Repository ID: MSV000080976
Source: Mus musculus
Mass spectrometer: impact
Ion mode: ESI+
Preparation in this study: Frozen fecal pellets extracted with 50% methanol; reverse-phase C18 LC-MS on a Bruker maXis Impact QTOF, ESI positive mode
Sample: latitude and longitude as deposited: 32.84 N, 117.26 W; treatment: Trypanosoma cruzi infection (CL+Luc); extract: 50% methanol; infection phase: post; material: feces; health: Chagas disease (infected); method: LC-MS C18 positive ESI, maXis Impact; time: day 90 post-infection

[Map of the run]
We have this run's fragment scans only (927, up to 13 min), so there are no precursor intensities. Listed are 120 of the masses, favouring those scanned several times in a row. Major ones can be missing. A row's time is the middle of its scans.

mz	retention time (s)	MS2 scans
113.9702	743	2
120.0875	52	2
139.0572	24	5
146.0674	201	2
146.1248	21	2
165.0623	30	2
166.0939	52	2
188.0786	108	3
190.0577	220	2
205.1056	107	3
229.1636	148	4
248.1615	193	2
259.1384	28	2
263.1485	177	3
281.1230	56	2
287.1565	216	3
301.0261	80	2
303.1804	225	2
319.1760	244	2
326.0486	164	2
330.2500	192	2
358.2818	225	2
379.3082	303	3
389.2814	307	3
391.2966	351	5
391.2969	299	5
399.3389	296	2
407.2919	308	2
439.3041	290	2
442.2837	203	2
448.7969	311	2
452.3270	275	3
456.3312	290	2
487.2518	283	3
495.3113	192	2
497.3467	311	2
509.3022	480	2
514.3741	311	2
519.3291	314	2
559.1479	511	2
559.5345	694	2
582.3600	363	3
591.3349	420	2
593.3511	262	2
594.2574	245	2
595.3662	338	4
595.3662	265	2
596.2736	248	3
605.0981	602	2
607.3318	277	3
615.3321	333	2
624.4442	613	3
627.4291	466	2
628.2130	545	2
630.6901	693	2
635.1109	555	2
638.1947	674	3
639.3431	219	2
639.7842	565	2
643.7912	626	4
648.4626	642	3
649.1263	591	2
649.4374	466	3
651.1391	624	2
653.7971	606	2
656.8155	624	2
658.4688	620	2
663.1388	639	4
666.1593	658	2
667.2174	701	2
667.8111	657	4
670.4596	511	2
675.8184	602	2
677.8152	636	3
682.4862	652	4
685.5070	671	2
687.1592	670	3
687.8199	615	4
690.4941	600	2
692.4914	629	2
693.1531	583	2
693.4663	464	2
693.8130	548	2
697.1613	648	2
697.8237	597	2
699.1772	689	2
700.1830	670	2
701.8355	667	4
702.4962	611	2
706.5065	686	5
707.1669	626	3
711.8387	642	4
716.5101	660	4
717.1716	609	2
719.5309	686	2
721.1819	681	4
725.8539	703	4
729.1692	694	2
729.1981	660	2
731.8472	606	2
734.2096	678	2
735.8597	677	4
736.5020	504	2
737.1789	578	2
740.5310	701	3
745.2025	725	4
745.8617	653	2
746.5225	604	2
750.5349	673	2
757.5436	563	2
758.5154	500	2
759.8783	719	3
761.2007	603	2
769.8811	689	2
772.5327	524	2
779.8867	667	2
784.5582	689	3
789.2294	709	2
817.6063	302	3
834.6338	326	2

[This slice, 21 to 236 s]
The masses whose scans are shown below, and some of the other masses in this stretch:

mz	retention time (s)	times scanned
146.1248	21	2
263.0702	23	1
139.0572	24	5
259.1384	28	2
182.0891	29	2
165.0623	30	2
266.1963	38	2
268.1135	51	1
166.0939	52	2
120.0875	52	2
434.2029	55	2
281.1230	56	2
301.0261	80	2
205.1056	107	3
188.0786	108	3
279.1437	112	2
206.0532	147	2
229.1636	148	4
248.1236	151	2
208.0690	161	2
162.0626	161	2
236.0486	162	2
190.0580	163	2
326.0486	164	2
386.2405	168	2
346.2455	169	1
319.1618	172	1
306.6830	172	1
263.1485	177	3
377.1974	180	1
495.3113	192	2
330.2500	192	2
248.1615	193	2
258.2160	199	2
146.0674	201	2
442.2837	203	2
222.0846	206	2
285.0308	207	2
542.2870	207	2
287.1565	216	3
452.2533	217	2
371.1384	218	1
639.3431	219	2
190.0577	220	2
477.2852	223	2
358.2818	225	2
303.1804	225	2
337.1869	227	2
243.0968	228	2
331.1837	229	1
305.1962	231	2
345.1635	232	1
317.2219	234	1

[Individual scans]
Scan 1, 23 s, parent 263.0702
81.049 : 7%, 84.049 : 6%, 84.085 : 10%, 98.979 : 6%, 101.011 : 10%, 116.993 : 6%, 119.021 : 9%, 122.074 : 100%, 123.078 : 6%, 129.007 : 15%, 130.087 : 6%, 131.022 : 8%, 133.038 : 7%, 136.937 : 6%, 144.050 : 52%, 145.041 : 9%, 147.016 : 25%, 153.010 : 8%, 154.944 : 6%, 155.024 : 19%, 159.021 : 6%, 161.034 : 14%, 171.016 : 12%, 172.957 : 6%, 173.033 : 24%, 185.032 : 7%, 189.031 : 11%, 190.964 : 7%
Ranked ion formulas (unconfirmed): C9H15N2O5S+ 0.15.

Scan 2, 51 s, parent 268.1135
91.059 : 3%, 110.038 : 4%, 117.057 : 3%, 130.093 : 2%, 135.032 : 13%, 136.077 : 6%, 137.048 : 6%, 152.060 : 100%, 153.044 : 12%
Ranked ion formulas (unconfirmed): C12H18N3O2S+ 0.12.

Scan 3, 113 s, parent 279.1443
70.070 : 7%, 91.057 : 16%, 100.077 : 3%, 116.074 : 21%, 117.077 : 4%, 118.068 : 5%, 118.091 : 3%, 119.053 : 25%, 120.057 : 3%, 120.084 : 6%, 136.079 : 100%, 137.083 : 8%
Ion formula probably C12H23O7+. This spectrum alone may not be enough to confirm it. Some main peaks are unassigned, so the spectrum may be mixed.

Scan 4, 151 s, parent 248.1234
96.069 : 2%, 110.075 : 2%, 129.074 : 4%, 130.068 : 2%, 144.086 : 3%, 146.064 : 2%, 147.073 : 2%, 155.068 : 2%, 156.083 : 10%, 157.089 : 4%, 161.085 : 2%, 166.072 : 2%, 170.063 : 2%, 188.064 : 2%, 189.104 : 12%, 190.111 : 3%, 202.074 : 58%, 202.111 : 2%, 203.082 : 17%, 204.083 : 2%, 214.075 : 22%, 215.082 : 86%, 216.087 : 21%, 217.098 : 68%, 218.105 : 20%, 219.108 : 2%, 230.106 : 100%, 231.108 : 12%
Likely metal adduct ion. Confidence 0.51.

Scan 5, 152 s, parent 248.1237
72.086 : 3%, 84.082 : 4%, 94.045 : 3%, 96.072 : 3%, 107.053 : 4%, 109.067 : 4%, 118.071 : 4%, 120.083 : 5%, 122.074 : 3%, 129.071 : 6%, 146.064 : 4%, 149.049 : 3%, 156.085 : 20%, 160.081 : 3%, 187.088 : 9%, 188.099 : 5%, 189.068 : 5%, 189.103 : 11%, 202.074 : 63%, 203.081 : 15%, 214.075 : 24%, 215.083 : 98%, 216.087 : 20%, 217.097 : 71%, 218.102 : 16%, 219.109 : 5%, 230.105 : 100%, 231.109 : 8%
Likely metal adduct ion. Confidence 0.51.

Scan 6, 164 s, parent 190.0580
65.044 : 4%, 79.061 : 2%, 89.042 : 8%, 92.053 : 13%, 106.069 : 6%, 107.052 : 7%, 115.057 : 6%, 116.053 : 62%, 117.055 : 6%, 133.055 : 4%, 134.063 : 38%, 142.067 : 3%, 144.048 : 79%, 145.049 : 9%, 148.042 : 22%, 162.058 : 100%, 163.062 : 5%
Reads as aluminium adduct ion (AlC10H11O2+). Confidence 0.58.

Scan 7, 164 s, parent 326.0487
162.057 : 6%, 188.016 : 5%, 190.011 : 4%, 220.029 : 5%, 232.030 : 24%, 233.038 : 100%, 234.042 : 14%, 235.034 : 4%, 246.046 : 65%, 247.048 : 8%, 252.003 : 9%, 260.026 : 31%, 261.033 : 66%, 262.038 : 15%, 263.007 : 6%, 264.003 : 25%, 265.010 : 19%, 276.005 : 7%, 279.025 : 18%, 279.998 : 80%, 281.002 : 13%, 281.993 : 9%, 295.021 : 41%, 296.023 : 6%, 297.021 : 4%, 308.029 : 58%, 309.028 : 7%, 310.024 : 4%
No annotation.

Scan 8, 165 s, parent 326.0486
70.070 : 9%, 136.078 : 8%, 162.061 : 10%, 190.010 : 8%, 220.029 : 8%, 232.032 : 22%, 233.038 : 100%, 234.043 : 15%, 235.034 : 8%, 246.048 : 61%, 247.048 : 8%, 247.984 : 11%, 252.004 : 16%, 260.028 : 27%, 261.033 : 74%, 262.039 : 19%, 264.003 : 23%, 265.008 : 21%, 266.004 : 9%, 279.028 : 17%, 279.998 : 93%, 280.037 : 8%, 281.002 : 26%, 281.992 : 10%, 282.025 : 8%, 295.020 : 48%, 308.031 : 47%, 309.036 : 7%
Unknown.

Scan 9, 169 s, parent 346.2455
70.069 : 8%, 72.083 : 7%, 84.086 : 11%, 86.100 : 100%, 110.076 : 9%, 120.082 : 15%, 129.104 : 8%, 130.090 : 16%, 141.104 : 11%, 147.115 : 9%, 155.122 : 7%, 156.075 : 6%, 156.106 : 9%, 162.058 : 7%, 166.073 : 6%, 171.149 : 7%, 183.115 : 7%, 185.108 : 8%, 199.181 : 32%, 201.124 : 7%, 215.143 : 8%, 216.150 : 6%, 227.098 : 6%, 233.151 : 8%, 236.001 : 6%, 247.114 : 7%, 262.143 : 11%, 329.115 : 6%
Small ions: 141.104 C7H13N2O+, 129.104 C6H13N2O+, 120.082 C8H10N+.

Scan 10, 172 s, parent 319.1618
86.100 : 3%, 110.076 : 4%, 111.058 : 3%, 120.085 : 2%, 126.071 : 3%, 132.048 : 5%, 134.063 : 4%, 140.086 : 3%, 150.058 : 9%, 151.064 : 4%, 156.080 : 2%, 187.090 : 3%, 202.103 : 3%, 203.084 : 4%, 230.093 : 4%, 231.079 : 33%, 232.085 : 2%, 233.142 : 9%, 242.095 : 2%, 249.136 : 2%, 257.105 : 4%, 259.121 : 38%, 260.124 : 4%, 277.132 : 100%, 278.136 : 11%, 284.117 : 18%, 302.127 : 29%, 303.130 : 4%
Likely metal adduct ion. Confidence 0.55.

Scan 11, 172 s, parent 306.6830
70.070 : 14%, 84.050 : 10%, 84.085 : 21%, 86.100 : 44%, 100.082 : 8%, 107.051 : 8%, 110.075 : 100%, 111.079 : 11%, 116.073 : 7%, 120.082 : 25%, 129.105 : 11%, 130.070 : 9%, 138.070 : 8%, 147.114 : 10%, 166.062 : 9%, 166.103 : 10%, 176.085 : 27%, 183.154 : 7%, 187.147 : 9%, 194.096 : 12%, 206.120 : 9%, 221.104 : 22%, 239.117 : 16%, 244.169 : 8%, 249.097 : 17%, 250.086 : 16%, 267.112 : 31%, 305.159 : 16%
No annotation.

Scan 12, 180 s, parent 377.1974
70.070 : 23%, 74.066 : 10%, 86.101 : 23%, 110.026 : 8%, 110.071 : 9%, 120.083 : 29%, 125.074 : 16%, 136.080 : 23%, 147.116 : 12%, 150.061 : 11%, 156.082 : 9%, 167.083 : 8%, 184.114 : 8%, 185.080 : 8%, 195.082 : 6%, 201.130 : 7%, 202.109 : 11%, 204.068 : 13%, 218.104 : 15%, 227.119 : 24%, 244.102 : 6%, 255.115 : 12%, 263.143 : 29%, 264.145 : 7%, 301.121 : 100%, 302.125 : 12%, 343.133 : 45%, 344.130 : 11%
Ion formula probably C16H29N2O8+. This scan alone may not settle the call. Some main peaks are unassigned, so the spectrum may be mixed.

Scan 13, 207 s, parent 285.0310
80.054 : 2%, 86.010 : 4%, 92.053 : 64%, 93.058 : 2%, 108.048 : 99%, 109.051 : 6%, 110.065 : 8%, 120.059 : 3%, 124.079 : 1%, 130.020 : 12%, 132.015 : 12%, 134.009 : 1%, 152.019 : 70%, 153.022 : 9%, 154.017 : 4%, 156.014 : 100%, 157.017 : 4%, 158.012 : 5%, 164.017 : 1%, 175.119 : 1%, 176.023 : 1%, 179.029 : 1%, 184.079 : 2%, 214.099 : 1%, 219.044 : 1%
Ranked ion formulas (unconfirmed): C7H14N2O6PS+ 0.09.

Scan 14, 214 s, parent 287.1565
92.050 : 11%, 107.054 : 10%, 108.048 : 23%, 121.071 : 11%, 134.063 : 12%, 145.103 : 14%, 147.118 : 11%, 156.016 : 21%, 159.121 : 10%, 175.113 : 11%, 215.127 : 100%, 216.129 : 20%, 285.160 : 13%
Small ions: 147.118 C11H15+, 145.103 C11H13+, 92.050 C6H6N+.

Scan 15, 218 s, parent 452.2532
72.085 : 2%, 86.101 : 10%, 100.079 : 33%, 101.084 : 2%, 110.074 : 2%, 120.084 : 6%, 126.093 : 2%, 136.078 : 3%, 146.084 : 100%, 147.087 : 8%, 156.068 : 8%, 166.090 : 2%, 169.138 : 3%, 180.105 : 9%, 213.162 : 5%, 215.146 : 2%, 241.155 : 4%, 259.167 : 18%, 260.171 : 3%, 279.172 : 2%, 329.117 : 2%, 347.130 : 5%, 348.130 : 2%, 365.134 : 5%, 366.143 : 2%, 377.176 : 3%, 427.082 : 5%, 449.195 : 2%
Ion formula probably C20H38NO10+. This spectrum alone may not be enough to confirm it. Some main peaks are unassigned, so the spectrum may be mixed.

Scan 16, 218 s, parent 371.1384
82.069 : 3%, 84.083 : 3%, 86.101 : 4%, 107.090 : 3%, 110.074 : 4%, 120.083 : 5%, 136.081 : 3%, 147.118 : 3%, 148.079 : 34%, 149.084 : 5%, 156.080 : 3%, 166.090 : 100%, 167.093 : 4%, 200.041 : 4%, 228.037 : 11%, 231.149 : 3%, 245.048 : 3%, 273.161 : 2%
Ion formula C18H24KN2O4+; adduct and structure open. This ion alone may not settle the call. Some main peaks are unassigned, so the spectrum may be mixed.

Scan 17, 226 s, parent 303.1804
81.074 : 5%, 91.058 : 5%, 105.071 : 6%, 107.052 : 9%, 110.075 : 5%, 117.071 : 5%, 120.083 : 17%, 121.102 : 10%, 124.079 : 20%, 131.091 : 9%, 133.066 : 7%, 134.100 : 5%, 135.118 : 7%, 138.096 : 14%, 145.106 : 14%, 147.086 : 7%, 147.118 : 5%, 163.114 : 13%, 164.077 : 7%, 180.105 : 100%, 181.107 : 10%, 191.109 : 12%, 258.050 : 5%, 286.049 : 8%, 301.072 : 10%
Small ions: 135.118 C10H15+, 121.102 C9H13+, 105.071 C8H9+.

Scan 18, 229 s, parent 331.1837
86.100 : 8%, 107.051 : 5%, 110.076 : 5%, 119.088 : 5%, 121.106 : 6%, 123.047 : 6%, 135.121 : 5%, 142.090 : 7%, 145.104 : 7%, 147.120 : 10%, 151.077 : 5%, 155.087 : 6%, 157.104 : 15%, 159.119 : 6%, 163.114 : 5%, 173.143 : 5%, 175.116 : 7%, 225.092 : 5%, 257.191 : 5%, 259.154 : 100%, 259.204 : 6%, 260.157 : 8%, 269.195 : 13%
Small ions: 159.119 C12H15+, 155.087 C12H11+.

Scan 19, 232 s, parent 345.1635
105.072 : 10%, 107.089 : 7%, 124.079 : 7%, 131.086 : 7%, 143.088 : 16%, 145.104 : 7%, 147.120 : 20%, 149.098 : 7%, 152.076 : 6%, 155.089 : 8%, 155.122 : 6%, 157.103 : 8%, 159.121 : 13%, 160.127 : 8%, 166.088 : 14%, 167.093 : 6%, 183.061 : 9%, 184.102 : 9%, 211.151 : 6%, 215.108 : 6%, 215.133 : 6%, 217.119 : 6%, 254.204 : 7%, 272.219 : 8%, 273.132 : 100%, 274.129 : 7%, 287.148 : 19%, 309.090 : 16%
Small ions: 157.103 C12H13+, 149.098 C10H13O+.

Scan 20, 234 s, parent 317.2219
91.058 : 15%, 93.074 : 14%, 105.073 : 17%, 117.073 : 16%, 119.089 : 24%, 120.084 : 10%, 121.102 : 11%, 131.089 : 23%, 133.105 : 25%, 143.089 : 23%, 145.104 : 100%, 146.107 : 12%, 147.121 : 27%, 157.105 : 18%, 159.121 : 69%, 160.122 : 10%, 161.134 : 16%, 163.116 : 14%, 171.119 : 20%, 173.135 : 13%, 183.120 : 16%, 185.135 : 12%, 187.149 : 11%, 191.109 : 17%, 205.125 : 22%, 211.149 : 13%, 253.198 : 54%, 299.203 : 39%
Small ions: 171.119 C13H15+, 161.134 C12H17+, 121.102 C9H13+.

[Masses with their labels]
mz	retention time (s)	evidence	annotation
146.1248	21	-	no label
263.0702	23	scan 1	no label
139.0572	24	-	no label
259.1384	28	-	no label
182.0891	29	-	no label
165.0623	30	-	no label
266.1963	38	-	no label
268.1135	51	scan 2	no label
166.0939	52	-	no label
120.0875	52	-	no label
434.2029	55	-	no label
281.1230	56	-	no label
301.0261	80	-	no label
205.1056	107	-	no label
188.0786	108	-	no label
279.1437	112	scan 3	tentatively C12H23O7+ (the spectrum may be mixed)
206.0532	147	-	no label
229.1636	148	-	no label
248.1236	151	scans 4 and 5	probably a metal adduct ion
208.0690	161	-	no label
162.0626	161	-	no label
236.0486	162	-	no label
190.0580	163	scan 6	probably an aluminium adduct ion
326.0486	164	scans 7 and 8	no label
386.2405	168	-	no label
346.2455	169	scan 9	no label
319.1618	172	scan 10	probably a metal adduct ion
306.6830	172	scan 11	no label
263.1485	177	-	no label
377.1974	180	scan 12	tentatively C16H29N2O8+ (the spectrum may be mixed)
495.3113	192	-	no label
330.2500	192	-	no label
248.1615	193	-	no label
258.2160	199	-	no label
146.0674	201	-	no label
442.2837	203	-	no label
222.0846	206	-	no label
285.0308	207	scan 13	no label
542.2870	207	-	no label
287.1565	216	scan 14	no label
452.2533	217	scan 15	tentatively C20H38NO10+ (the spectrum may be mixed)
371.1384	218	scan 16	probably C18H24KN2O4+ (the spectrum may be mixed)
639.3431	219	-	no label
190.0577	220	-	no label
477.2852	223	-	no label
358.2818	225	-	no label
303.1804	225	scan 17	no label
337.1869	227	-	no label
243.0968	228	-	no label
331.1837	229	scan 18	no label
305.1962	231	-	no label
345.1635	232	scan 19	no label
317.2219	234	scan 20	no label